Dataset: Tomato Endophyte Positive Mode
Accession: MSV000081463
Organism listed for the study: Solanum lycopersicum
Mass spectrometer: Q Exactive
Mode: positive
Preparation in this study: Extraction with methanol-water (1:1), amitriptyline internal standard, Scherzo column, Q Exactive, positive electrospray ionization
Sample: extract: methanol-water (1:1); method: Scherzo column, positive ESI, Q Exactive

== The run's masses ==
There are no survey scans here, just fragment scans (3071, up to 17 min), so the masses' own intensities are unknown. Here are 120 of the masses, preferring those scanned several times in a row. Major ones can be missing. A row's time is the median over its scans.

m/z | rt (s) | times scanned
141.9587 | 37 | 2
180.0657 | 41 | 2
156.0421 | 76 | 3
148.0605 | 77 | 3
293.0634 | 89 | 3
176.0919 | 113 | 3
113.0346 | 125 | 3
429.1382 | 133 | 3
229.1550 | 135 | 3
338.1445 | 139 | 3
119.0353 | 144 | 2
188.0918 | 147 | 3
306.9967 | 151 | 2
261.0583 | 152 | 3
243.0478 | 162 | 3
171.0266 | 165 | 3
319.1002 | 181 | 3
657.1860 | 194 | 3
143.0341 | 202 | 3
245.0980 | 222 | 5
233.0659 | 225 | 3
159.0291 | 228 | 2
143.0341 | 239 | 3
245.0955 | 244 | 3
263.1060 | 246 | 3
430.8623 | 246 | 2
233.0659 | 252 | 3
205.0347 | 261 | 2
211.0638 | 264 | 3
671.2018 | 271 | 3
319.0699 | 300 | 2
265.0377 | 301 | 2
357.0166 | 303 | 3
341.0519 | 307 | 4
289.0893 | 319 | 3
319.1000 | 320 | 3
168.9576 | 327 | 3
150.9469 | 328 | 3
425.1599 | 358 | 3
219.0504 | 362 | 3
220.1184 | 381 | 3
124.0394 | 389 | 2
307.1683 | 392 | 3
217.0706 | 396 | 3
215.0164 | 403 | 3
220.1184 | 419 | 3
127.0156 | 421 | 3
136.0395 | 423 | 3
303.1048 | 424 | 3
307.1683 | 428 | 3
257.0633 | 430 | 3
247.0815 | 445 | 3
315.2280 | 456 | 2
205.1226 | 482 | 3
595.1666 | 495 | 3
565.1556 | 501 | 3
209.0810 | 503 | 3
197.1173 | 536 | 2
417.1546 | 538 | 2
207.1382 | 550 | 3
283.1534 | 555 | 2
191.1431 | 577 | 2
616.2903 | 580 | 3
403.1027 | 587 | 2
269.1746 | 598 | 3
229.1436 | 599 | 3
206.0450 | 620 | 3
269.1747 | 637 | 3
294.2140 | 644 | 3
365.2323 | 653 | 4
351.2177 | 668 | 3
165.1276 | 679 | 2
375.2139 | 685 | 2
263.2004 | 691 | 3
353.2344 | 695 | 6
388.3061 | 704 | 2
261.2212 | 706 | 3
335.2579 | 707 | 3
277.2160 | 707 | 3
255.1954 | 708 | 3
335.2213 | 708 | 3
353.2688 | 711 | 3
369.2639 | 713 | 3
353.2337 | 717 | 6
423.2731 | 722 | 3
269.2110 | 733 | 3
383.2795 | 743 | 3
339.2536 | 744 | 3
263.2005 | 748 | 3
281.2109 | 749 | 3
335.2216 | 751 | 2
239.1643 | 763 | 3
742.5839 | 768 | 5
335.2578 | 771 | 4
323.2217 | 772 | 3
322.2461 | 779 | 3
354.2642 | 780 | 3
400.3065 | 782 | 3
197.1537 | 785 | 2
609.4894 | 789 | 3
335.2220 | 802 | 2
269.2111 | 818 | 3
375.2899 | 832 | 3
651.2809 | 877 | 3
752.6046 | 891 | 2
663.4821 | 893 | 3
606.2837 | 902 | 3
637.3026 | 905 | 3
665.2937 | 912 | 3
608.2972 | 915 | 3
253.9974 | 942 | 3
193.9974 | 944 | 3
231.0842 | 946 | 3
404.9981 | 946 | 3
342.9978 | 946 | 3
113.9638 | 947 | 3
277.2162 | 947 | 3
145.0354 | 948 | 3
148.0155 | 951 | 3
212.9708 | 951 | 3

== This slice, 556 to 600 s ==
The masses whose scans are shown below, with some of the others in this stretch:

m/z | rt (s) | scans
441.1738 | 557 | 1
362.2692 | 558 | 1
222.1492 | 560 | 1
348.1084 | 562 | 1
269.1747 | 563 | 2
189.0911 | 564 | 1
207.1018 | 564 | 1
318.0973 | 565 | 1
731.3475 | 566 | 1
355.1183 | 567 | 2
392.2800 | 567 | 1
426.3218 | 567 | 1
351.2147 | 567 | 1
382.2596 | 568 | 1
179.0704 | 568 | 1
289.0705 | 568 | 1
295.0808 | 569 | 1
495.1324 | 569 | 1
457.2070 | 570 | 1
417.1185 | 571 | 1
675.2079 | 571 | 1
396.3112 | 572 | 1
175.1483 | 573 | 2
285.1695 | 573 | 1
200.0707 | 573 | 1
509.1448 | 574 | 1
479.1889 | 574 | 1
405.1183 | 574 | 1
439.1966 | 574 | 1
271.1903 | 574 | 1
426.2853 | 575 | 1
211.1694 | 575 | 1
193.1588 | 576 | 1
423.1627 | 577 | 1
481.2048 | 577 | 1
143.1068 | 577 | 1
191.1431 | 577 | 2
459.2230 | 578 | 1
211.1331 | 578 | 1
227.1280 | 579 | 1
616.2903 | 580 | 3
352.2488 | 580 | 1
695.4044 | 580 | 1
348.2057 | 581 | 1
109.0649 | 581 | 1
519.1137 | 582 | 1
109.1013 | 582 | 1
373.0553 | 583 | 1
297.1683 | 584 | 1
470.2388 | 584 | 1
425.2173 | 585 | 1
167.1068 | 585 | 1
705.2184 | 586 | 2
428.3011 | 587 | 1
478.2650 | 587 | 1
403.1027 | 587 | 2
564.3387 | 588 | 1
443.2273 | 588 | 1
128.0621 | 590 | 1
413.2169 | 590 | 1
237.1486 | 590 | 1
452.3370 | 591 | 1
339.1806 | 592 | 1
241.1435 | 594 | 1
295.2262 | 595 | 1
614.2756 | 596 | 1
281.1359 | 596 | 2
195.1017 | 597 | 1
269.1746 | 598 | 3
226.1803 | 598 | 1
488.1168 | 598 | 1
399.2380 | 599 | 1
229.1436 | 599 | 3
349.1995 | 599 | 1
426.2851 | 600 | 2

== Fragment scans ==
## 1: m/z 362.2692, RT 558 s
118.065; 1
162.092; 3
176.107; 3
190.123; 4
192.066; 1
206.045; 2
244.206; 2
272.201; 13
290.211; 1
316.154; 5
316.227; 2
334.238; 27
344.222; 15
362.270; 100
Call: Composition C22H36NO3+; not identified further.
Fragment ions:
  118.065 C8H8N+
  162.092 C10H12NO+
  176.107 C11H14NO+
  190.123 C12H16NO+
  192.066 C10H10NO3+
  244.206 C17H26N+
  272.201 C18H26NO+
  290.211 C18H28NO2+
  316.227 C20H30NO2+
  334.238 C20H32NO3+
  362.270 C22H36NO3+ precursor

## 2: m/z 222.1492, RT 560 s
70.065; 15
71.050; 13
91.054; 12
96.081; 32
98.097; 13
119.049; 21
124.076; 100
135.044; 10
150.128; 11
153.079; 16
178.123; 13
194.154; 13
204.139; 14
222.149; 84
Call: Composition C13H20NO2+; not identified further.
Fragment ions:
  70.065 C4H8N+
  71.050 C4H7O+
  91.054 C7H7+
  96.081 C6H10N+
  98.097 C6H12N+
  119.049 C8H7O+
  124.076 C7H10NO+
  135.044 C8H7O2+
  150.128 C10H16N+
  153.079 C8H11NO2+•
  178.123 C11H16NO+
  194.154 C12H20NO+
  204.139 C13H18NO+
  222.149 C13H20NO2+ precursor

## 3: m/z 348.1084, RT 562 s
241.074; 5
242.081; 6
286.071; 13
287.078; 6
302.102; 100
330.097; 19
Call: Formula only (level 4): C17H17NO7, [M+H]+.
Fragment ions:
  242.081 C14H12NO3+
  286.071 C15H12NO5+
  302.102 C16H16NO5+
  330.097 C17H16NO6+

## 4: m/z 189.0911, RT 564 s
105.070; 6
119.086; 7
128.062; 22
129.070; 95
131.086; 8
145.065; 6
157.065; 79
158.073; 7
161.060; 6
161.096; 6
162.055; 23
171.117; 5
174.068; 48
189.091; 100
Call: Composition C12H13O2+; not identified further.
Fragment ions:
  105.070 C8H9+
  119.086 C9H11+
  128.062 C10H8+•
  129.070 C10H9+
  131.086 C10H11+
  145.065 C10H9O+
  157.065 C11H9O+
  161.060 C10H9O2+
  161.096 C11H13O+
  174.068 C11H10O2+•
  189.091 C12H13O2+ precursor

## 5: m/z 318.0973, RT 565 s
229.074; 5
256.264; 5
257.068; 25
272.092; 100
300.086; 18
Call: C16H16NO6+; most likely C16H15NO6 as [M+H]+. No structure assigned.
Fragment ions:
  257.068 C14H11NO4+•
  272.092 C15H14NO4+
  300.086 C16H14NO5+

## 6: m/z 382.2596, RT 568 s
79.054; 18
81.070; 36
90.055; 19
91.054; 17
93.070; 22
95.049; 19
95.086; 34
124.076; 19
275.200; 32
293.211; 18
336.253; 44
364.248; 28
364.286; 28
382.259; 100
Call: Composition C21H36NO5+; not identified further.
Fragment ions:
  79.054 C6H7+
  81.070 C6H9+
  90.055 C3H8NO2+
  91.054 C7H7+
  93.070 C7H9+
  95.049 C6H7O+
  95.086 C7H11+
  124.076 C7H10NO+
  275.200 C18H27O2+
  293.211 C18H29O3+
  336.253 C20H34NO3+
  364.248 C21H34NO4+
  382.259 C21H36NO5+ precursor

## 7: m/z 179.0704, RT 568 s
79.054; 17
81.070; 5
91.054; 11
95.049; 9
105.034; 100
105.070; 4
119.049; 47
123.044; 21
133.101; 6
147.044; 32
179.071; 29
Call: Composition C10H11O3+; not identified further.
Fragment ions:
  79.054 C6H7+
  81.070 C6H9+
  91.054 C7H7+
  95.049 C6H7O+
  105.034 C7H5O+
  105.070 C8H9+
  119.049 C8H7O+
  123.044 C7H7O2+
  147.044 C9H7O2+
  179.071 C10H11O3+ precursor

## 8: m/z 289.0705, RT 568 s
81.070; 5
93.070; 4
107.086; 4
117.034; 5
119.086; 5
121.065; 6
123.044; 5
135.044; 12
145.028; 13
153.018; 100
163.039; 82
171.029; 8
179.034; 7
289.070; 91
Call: Level 3: C15H12O6 | [M+H]+ | Eriodictyol or isomer | O=C1CC(c2ccc(O)c(O)c2)Oc2cc(O)cc(O)c21 Alternative with the same formula: O=C1c2cc(O)cc(O)c2OCC1c1ccc(O)c(O)c1.
Fragment ions:
  117.034 C8H5O+
  123.044 C7H7O2+
  135.044 C8H7O2+
  145.028 C9H5O2+
  153.018 C7H5O4+
  163.039 C9H7O3+
  171.029 C7H7O5+
  179.034 C9H7O4+
  289.070 C15H13O6+ precursor

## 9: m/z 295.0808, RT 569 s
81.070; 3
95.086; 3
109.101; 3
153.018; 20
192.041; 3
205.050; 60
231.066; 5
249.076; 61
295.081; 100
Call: Composition C14H15O7+; not identified further.
Fragment ions:
  81.070 C6H9+
  95.086 C7H11+
  153.018 C7H5O4+
  205.050 C11H9O4+
  231.066 C13H11O4+
  249.076 C13H13O5+
  295.081 C14H15O7+ precursor

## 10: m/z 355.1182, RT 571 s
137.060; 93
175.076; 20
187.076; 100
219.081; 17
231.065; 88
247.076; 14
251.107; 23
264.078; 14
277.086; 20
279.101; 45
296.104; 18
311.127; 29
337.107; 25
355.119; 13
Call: Composition C20H19O6+; not identified further.
Fragment ions:
  137.060 C8H9O2+
  175.076 C11H11O2+
  187.076 C12H11O2+
  219.081 C16H11O+
  231.065 C13H11O4+
  247.076 C17H11O2+
  251.107 C17H15O2+
  264.078 C17H12O3+•
  277.086 C18H13O3+
  279.101 C18H15O3+
  296.104 C18H16O4+•
  311.127 C19H19O4+
  337.107 C20H17O5+
  355.119 C20H19O6+ precursor

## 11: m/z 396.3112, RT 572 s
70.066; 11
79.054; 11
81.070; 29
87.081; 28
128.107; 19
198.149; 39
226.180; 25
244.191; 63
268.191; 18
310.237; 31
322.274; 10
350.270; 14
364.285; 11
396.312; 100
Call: Composition C23H42NO4+; not identified further.
Fragment ions:
  70.066 C4H8N+
  79.054 C6H7+
  81.070 C6H9+
  87.081 C5H11O+
  128.107 C7H14NO+
  198.149 C11H20NO2+
  226.180 C13H24NO2+
  244.191 C13H26NO3+
  268.191 C15H26NO3+
  310.237 C18H32NO3+
  322.274 C20H36NO2+
  350.270 C21H36NO3+
  364.285 C22H38NO3+
  396.312 C23H42NO4+ precursor

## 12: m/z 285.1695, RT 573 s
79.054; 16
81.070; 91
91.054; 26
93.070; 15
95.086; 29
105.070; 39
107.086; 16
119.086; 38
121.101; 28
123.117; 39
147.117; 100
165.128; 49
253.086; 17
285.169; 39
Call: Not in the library, but it fragments like FA 12:2;O2 offset by +56.0262 = +C3H4O. Formula C15H24O5, [M+H]+. The scaffold is a hypothesis.
Fragment ions:
  79.054 C6H7+
  81.070 C6H9+
  91.054 C7H7+
  93.070 C7H9+
  95.086 C7H11+
  105.070 C8H9+
  107.086 C8H11+
  119.086 C9H11+
  123.117 C9H15+
  147.117 C11H15+
  165.128 C11H17O+
  285.169 C15H25O5+ precursor

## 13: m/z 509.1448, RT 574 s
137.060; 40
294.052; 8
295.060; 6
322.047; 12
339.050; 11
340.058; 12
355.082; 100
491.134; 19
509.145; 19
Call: Composition C27H25O10+; not identified further.
Fragment ions:
  137.060 C8H9O2+
  295.060 C17H11O5+
  322.047 C18H10O6+•
  339.050 C18H11O7+
  340.058 C18H12O7+•
  355.082 C19H15O7+
  491.134 C27H23O9+
  509.145 C27H25O10+ precursor

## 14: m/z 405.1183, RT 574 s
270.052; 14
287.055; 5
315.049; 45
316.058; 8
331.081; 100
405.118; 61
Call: C20H21O9+; most likely C20H20O9 as [M+H]+. No structure assigned.
Fragment ions:
  270.052 C15H10O5+•
  287.055 C15H11O6+
  315.049 C16H11O7+
  331.081 C17H15O7+
  405.118 C20H21O9+ precursor

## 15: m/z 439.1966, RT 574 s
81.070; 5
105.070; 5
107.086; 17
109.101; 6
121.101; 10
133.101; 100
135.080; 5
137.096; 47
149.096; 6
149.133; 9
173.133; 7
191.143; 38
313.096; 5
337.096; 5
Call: Composition C22H31O9+; not identified further.
Fragment ions:
  81.070 C6H9+
  105.070 C8H9+
  107.086 C8H11+
  109.101 C8H13+
  133.101 C10H13+
  135.080 C9H11O+
  137.096 C9H13O+
  149.096 C10H13O+
  149.133 C11H17+
  173.133 C13H17+
  191.143 C13H19O+

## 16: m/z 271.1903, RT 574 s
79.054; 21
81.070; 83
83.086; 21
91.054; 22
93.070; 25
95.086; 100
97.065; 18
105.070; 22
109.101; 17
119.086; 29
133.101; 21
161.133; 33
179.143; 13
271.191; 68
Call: Composition C15H27O4+; not identified further.
Fragment ions:
  79.054 C6H7+
  81.070 C6H9+
  83.086 C6H11+
  91.054 C7H7+
  93.070 C7H9+
  95.086 C7H11+
  97.065 C6H9O+
  105.070 C8H9+
  109.101 C8H13+
  119.086 C9H11+
  133.101 C10H13+
  161.133 C12H17+
  179.143 C12H19O+
  271.191 C15H27O4+ precursor

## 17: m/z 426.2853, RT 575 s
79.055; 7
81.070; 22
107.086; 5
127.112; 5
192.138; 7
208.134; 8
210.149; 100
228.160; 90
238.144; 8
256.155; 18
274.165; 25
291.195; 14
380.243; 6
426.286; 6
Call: Composition C23H40NO6+; not identified further.
Fragment ions:
  79.055 C6H7+
  81.070 C6H9+
  107.086 C8H11+
  127.112 C8H15O+
  192.138 C12H18NO+
  208.134 C12H18NO2+
  210.149 C12H20NO2+
  228.160 C12H22NO3+
  238.144 C13H20NO3+
  256.155 C13H22NO4+
  274.165 C13H24NO5+
  291.195 C18H27O3+
  380.243 C21H34NO5+
  426.286 C23H40NO6+ precursor

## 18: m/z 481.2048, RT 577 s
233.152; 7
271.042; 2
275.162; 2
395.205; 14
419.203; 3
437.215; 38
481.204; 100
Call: C22H34NaO10+; most likely C22H34O10 as [M+Na]+. No structure assigned.
Possible structures for C22H34O10 [M+Na]+ (probability):
  CC1=CC(=O)CC(C)(C)C1CCC(C)OC1OC(COC(=O)CC(=O)O)C(O)C(O)C1O 0.35
  not listed 0.65
Fragment ions:
  233.152 C13H22NaO2+
  271.042 C9H12NaO8+
  275.162 C15H24NaO3+
  395.205 C19H32NaO7+
  419.203 C21H32NaO7+
  437.215 C21H34NaO8+
  481.204 C22H34NaO10+ precursor

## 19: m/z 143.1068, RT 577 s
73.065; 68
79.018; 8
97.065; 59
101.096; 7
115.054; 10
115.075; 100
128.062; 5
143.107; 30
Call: Composition C8H15O2+; not identified further.
Possible structures for C8H14O2 [M+H]+ (probability):
  ethyl 3-hexenoate, CCC=CCC(=O)OCC 0.27
  not listed 0.73
Fragment ions:
  73.065 C4H9O+
  97.065 C6H9O+
  101.096 C6H13O+
  115.075 C6H11O2+
  143.107 C8H15O2+ precursor

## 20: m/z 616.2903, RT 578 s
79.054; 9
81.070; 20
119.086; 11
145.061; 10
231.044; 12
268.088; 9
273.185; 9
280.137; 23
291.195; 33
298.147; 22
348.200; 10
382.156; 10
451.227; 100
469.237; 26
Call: Ion formula probably C28H46N3O10S+. A better scan would help confirm this.
Fragment ions:
  79.054 C6H7+
  81.070 C6H9+
  119.086 C9H11+
  145.061 C5H9N2O3+
  268.088 C18H10N3+
  273.185 C18H25O2+
  280.137 C15H22NO2S+
  291.195 C18H27O3+
  298.147 C15H24NO3S+
  348.200 C20H30NO2S+
  451.227 C23H35N2O5S+
  469.237 C23H37N2O6S+

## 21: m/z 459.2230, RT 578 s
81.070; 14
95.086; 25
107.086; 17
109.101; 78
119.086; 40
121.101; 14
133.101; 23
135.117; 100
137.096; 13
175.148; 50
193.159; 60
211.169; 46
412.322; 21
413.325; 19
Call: Comes out with scan 18, and the two masses fit one molecule, C22H34O10, as [M+Na]+ there and [M+H]+ here. The ion is then C22H35O10+.
Possible structures for C22H34O10 [M+H]+ (probability):
  CC1=CC(=O)CC(C)(C)C1CCC(C)OC1OC(COC(=O)CC(=O)O)C(O)C(O)C1O 0.50
  not listed 0.50
Fragment ions:
  81.070 C6H9+
  95.086 C7H11+
  107.086 C8H11+
  109.101 C8H13+
  119.086 C9H11+
  133.101 C10H13+
  135.117 C10H15+
  137.096 C9H13O+
  175.148 C13H19+
  193.159 C13H21O+
  211.169 C13H23O2+

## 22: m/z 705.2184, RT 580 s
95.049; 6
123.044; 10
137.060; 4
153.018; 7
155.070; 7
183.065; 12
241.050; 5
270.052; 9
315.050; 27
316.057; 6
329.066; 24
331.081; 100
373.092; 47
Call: Candidate ion formulas, none certain: C37H37O14+, score 0.63. If right, neutral C37H36O14, [M+H]+. Under C37H37O14+: fragments: 373.092 C19H17O8+, 331.081 C17H15O7+, 329.066 C17H13O7+, 315.050 C16H11O7+, 241.050 C14H9O4+, 183.065 C9H11O4+, 155.070 C8H11O3+, 153.018 C7H5O4+, 137.060 C8H9O2+, 123.044 C7H7O2+, 95.049 C6H7O+. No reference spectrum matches.

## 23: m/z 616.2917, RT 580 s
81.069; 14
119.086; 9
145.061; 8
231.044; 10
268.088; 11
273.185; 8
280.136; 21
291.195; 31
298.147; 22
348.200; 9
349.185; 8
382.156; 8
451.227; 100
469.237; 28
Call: Ion formula probably C28H46N3O10S+.
Fragment ions:
  81.069 C6H9+
  119.086 C9H11+
  145.061 C5H9N2O3+
  268.088 C18H10N3+
  273.185 C18H25O2+
  280.136 C15H22NO2S+
  291.195 C18H27O3+
  298.147 C15H24NO3S+
  348.200 C20H30NO2S+
  451.227 C23H35N2O5S+
  469.237 C23H37N2O6S+

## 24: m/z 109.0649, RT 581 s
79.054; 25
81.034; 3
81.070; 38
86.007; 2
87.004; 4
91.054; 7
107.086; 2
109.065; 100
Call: Composition C7H9O+; not identified further.
Fragment ions:
  79.054 C6H7+
  81.034 C5H5O+
  81.070 C6H9+
  91.054 C7H7+
  109.065 C7H9O+ precursor

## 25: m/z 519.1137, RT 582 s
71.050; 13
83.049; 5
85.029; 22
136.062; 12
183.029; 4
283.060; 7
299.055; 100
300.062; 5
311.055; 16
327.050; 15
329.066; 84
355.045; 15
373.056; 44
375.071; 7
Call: C24H23O13+; most likely C24H22O13 as [M+H]+. No structure assigned. Likely class: Flavonoids.
Fragment ions:
  71.050 C4H7O+
  83.049 C5H7O+
  85.029 C4H5O2+
  183.029 C8H7O5+
  283.060 C16H11O5+
  299.055 C16H11O6+
  311.055 C17H11O6+
  327.050 C17H11O7+
  329.066 C17H13O7+
  355.045 C18H11O8+
  373.056 C18H13O9+
  375.071 C18H15O9+

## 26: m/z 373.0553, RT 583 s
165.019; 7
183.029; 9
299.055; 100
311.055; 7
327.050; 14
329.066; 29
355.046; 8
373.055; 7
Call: Composition C18H13O9+; not identified further.
Fragment ions:
  165.019 C8H5O4+
  183.029 C8H7O5+
  299.055 C16H11O6+
  311.055 C17H11O6+
  327.050 C17H11O7+
  329.066 C17H13O7+
  355.046 C18H11O8+
  373.055 C18H13O9+ precursor

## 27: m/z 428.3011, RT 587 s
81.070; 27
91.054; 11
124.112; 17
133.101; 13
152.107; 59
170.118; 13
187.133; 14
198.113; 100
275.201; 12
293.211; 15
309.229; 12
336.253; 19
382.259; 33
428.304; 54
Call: Mass differences fit C2H6O to 382.259. Candidate ion formulas, none certain: C23H42NO6+, score 0.75. Under C23H42NO6+: assigned product ions: 382.259 C21H36NO5+, 336.253 C20H34NO3+, 293.211 C18H29O3+, 198.113 C10H16NO3+, 187.133 C10H19O3+, 170.118 C9H16NO2+, 152.107 C9H14NO+, 133.101 C10H13+, 91.054 C7H7+, 81.070 C6H9+. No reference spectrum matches.

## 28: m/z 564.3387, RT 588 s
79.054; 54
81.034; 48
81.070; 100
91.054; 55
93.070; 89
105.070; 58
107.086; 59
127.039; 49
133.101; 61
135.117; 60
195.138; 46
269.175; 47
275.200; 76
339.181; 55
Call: Ion formula probably C27H50NO11+.
Fragment ions:
  79.054 C6H7+
  81.034 C5H5O+
  81.070 C6H9+
  91.054 C7H7+
  93.070 C7H9+
  105.070 C8H9+
  107.086 C8H11+
  127.039 C6H7O3+
  133.101 C10H13+
  135.117 C10H15+
  195.138 C12H19O2+
  269.175 C15H25O4+
  275.200 C18H27O2+

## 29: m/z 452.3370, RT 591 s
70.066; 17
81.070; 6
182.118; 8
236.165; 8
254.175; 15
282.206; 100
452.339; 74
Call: Ion formula probably C26H46NO5+.
Fragment ions:
  70.066 C4H8N+
  81.070 C6H9+
  182.118 C10H16NO2+
  236.165 C14H22NO2+
  254.175 C14H24NO3+
  282.206 C16H28NO3+
  452.339 C26H46NO5+ precursor

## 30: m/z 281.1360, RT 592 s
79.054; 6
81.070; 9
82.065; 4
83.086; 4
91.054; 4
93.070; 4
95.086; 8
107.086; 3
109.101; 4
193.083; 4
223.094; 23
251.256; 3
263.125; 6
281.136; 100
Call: Ion formula probably C13H22NaO5+.
Fragment ions:
  79.054 C6H7+
  81.070 C6H9+
  83.086 C6H11+
  91.054 C7H7+
  93.070 C7H9+
  95.086 C7H11+
  107.086 C8H11+
  109.101 C8H13+
  193.083 C9H14NaO3+
  223.094 C10H16NaO4+
  263.125 C13H20NaO4+
  281.136 C13H22NaO5+ precursor

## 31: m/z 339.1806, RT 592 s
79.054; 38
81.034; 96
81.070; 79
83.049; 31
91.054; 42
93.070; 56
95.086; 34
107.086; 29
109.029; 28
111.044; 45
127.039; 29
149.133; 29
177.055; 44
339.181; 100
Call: Composition C18H27O6+; not identified further.
Fragment ions:
  79.054 C6H7+
  81.034 C5H5O+
  81.070 C6H9+
  83.049 C5H7O+
  91.054 C7H7+
  93.070 C7H9+
  95.086 C7H11+
  107.086 C8H11+
  109.029 C6H5O2+
  111.044 C6H7O2+
  127.039 C6H7O3+
  149.133 C11H17+
  177.055 C10H9O3+
  339.181 C18H27O6+ precursor

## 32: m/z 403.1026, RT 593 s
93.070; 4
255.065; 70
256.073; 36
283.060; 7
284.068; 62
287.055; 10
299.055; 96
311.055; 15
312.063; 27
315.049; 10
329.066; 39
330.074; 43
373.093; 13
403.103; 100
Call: C20H19O9+; most likely C20H18O9 as [M+H]+. No structure assigned.
Fragment ions:
  93.070 C7H9+
  255.065 C15H11O4+
  256.073 C15H12O4+•
  283.060 C16H11O5+
  284.068 C16H12O5+•
  287.055 C15H11O6+
  299.055 C16H11O6+
  311.055 C17H11O6+
  312.063 C17H12O6+•
  315.049 C16H11O7+
  329.066 C17H13O7+
  330.074 C17H14O7+•
  373.093 C19H17O8+
  403.103 C20H19O9+ precursor

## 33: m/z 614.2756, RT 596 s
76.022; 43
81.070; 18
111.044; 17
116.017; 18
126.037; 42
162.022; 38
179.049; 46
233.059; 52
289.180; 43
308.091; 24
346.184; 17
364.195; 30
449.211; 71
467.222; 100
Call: C28H44N3O10S+; most likely C28H43N3O10S as [M+H]+. No structure assigned.
Fragment ions:
  76.022 C2H6NS+
  81.070 C6H9+
  111.044 C6H7O2+
  116.017 C4H6NOS+
  126.037 C6H8NS+
  162.022 C5H8NO3S+
  289.180 C18H25O3+
  364.195 C20H30NO3S+
  449.211 C23H33N2O5S+
  467.222 C23H35N2O6S+

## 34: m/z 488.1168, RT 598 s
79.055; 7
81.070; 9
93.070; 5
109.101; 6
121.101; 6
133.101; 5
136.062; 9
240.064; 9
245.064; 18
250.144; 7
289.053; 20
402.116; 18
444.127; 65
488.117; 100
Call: C21H23NNaO11+; most likely C21H23NO11 as [M+Na]+. No structure assigned.
Fragment ions:
  79.055 C6H7+
  81.070 C6H9+
  93.070 C7H9+
  109.101 C8H13+
  133.101 C10H13+
  240.064 C12H11NNaO3+
  245.064 C8H14NaO7+
  250.144 C14H20NO3+
  289.053 C9H14NaO9+
  402.116 C18H21NNaO8+
  444.127 C20H23NNaO9+
  488.117 C21H23NNaO11+ precursor

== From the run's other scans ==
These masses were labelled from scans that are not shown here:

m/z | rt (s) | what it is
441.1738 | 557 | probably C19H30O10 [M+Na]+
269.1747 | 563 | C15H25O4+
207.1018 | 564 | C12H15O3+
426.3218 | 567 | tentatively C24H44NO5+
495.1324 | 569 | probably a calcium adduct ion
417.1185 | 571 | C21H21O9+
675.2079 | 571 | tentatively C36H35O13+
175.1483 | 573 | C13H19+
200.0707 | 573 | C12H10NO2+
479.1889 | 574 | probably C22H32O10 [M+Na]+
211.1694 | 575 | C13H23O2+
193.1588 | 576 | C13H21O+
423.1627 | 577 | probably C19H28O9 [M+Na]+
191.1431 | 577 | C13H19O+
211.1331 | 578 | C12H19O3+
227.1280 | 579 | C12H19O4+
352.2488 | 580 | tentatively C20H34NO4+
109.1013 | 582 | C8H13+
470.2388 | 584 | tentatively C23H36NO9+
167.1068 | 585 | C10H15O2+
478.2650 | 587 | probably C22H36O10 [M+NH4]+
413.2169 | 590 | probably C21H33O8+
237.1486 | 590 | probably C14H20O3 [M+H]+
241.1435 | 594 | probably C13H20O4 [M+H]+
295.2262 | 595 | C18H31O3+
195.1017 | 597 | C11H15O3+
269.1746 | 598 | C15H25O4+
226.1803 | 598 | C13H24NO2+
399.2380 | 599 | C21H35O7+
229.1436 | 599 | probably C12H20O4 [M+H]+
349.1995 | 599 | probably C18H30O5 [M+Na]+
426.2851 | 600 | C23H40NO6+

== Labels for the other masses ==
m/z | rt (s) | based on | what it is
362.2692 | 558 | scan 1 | C22H36NO3+
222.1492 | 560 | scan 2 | C13H20NO2+
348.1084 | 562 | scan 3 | probably C17H17NO7 [M+H]+
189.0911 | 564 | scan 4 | C12H13O2+
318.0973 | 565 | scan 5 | probably C16H15NO6 [M+H]+
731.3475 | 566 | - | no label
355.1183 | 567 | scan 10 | C20H19O6+
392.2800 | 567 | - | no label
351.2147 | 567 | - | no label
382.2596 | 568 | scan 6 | C21H36NO5+
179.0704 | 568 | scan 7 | C10H11O3+
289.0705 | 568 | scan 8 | tentatively Eriodictyol or an isomer, C15H12O6 [M+H]+
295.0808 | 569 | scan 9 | C14H15O7+
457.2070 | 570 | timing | probably [M+H]+ of the molecule that gives 479.1889 (C22H32O10)
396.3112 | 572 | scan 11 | C23H42NO4+
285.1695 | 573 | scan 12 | probably C15H24O5 [M+H]+
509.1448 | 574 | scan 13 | C27H25O10+
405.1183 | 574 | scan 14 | probably C20H20O9 [M+H]+
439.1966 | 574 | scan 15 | C22H31O9+
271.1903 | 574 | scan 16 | C15H27O4+
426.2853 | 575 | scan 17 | C23H40NO6+
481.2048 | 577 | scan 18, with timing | probably [M+Na]+ of the molecule that gives 459.2230 (C22H34O10)
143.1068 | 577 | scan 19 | C8H15O2+
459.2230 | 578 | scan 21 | probably C22H34O10 [M+H]+
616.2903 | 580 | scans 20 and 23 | tentatively C28H46N3O10S+
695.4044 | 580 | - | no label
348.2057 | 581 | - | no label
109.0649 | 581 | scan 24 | C7H9O+
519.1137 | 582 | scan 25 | probably C24H22O13 [M+H]+
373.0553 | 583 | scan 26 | C18H13O9+
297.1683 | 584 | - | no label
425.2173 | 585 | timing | probably [M+H-2H2O]+ of the molecule that gives 478.2650 (C22H36O10)
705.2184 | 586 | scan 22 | no label
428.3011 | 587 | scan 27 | no label
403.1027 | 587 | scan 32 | probably C20H18O9 [M+H]+
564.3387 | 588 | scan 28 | tentatively C27H50NO11+
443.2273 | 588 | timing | probably [M+H-H2O]+ of the molecule that gives 478.2650 (C22H36O10)
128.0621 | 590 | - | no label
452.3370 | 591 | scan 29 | tentatively C26H46NO5+
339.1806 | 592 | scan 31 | C18H27O6+
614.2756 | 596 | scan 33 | probably C28H43N3O10S [M+H]+
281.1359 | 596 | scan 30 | tentatively C13H22NaO5+
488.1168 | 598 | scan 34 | probably C21H23NO11 [M+Na]+

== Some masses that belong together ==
- At 574 s, 2 masses probably come from one molecule, C22H32O10: 479.1889 [M+Na]+ and 457.2070 [M+H]+.
- At 578 s, 2 masses probably come from one molecule, C22H34O10: 459.2230 [M+H]+ and 481.2048 [M+Na]+.
- At 587 s, 3 masses probably come from one molecule, C22H36O10: 478.2650 [M+NH4]+, 443.2273 [M+H-H2O]+ and 425.2173 [M+H-2H2O]+.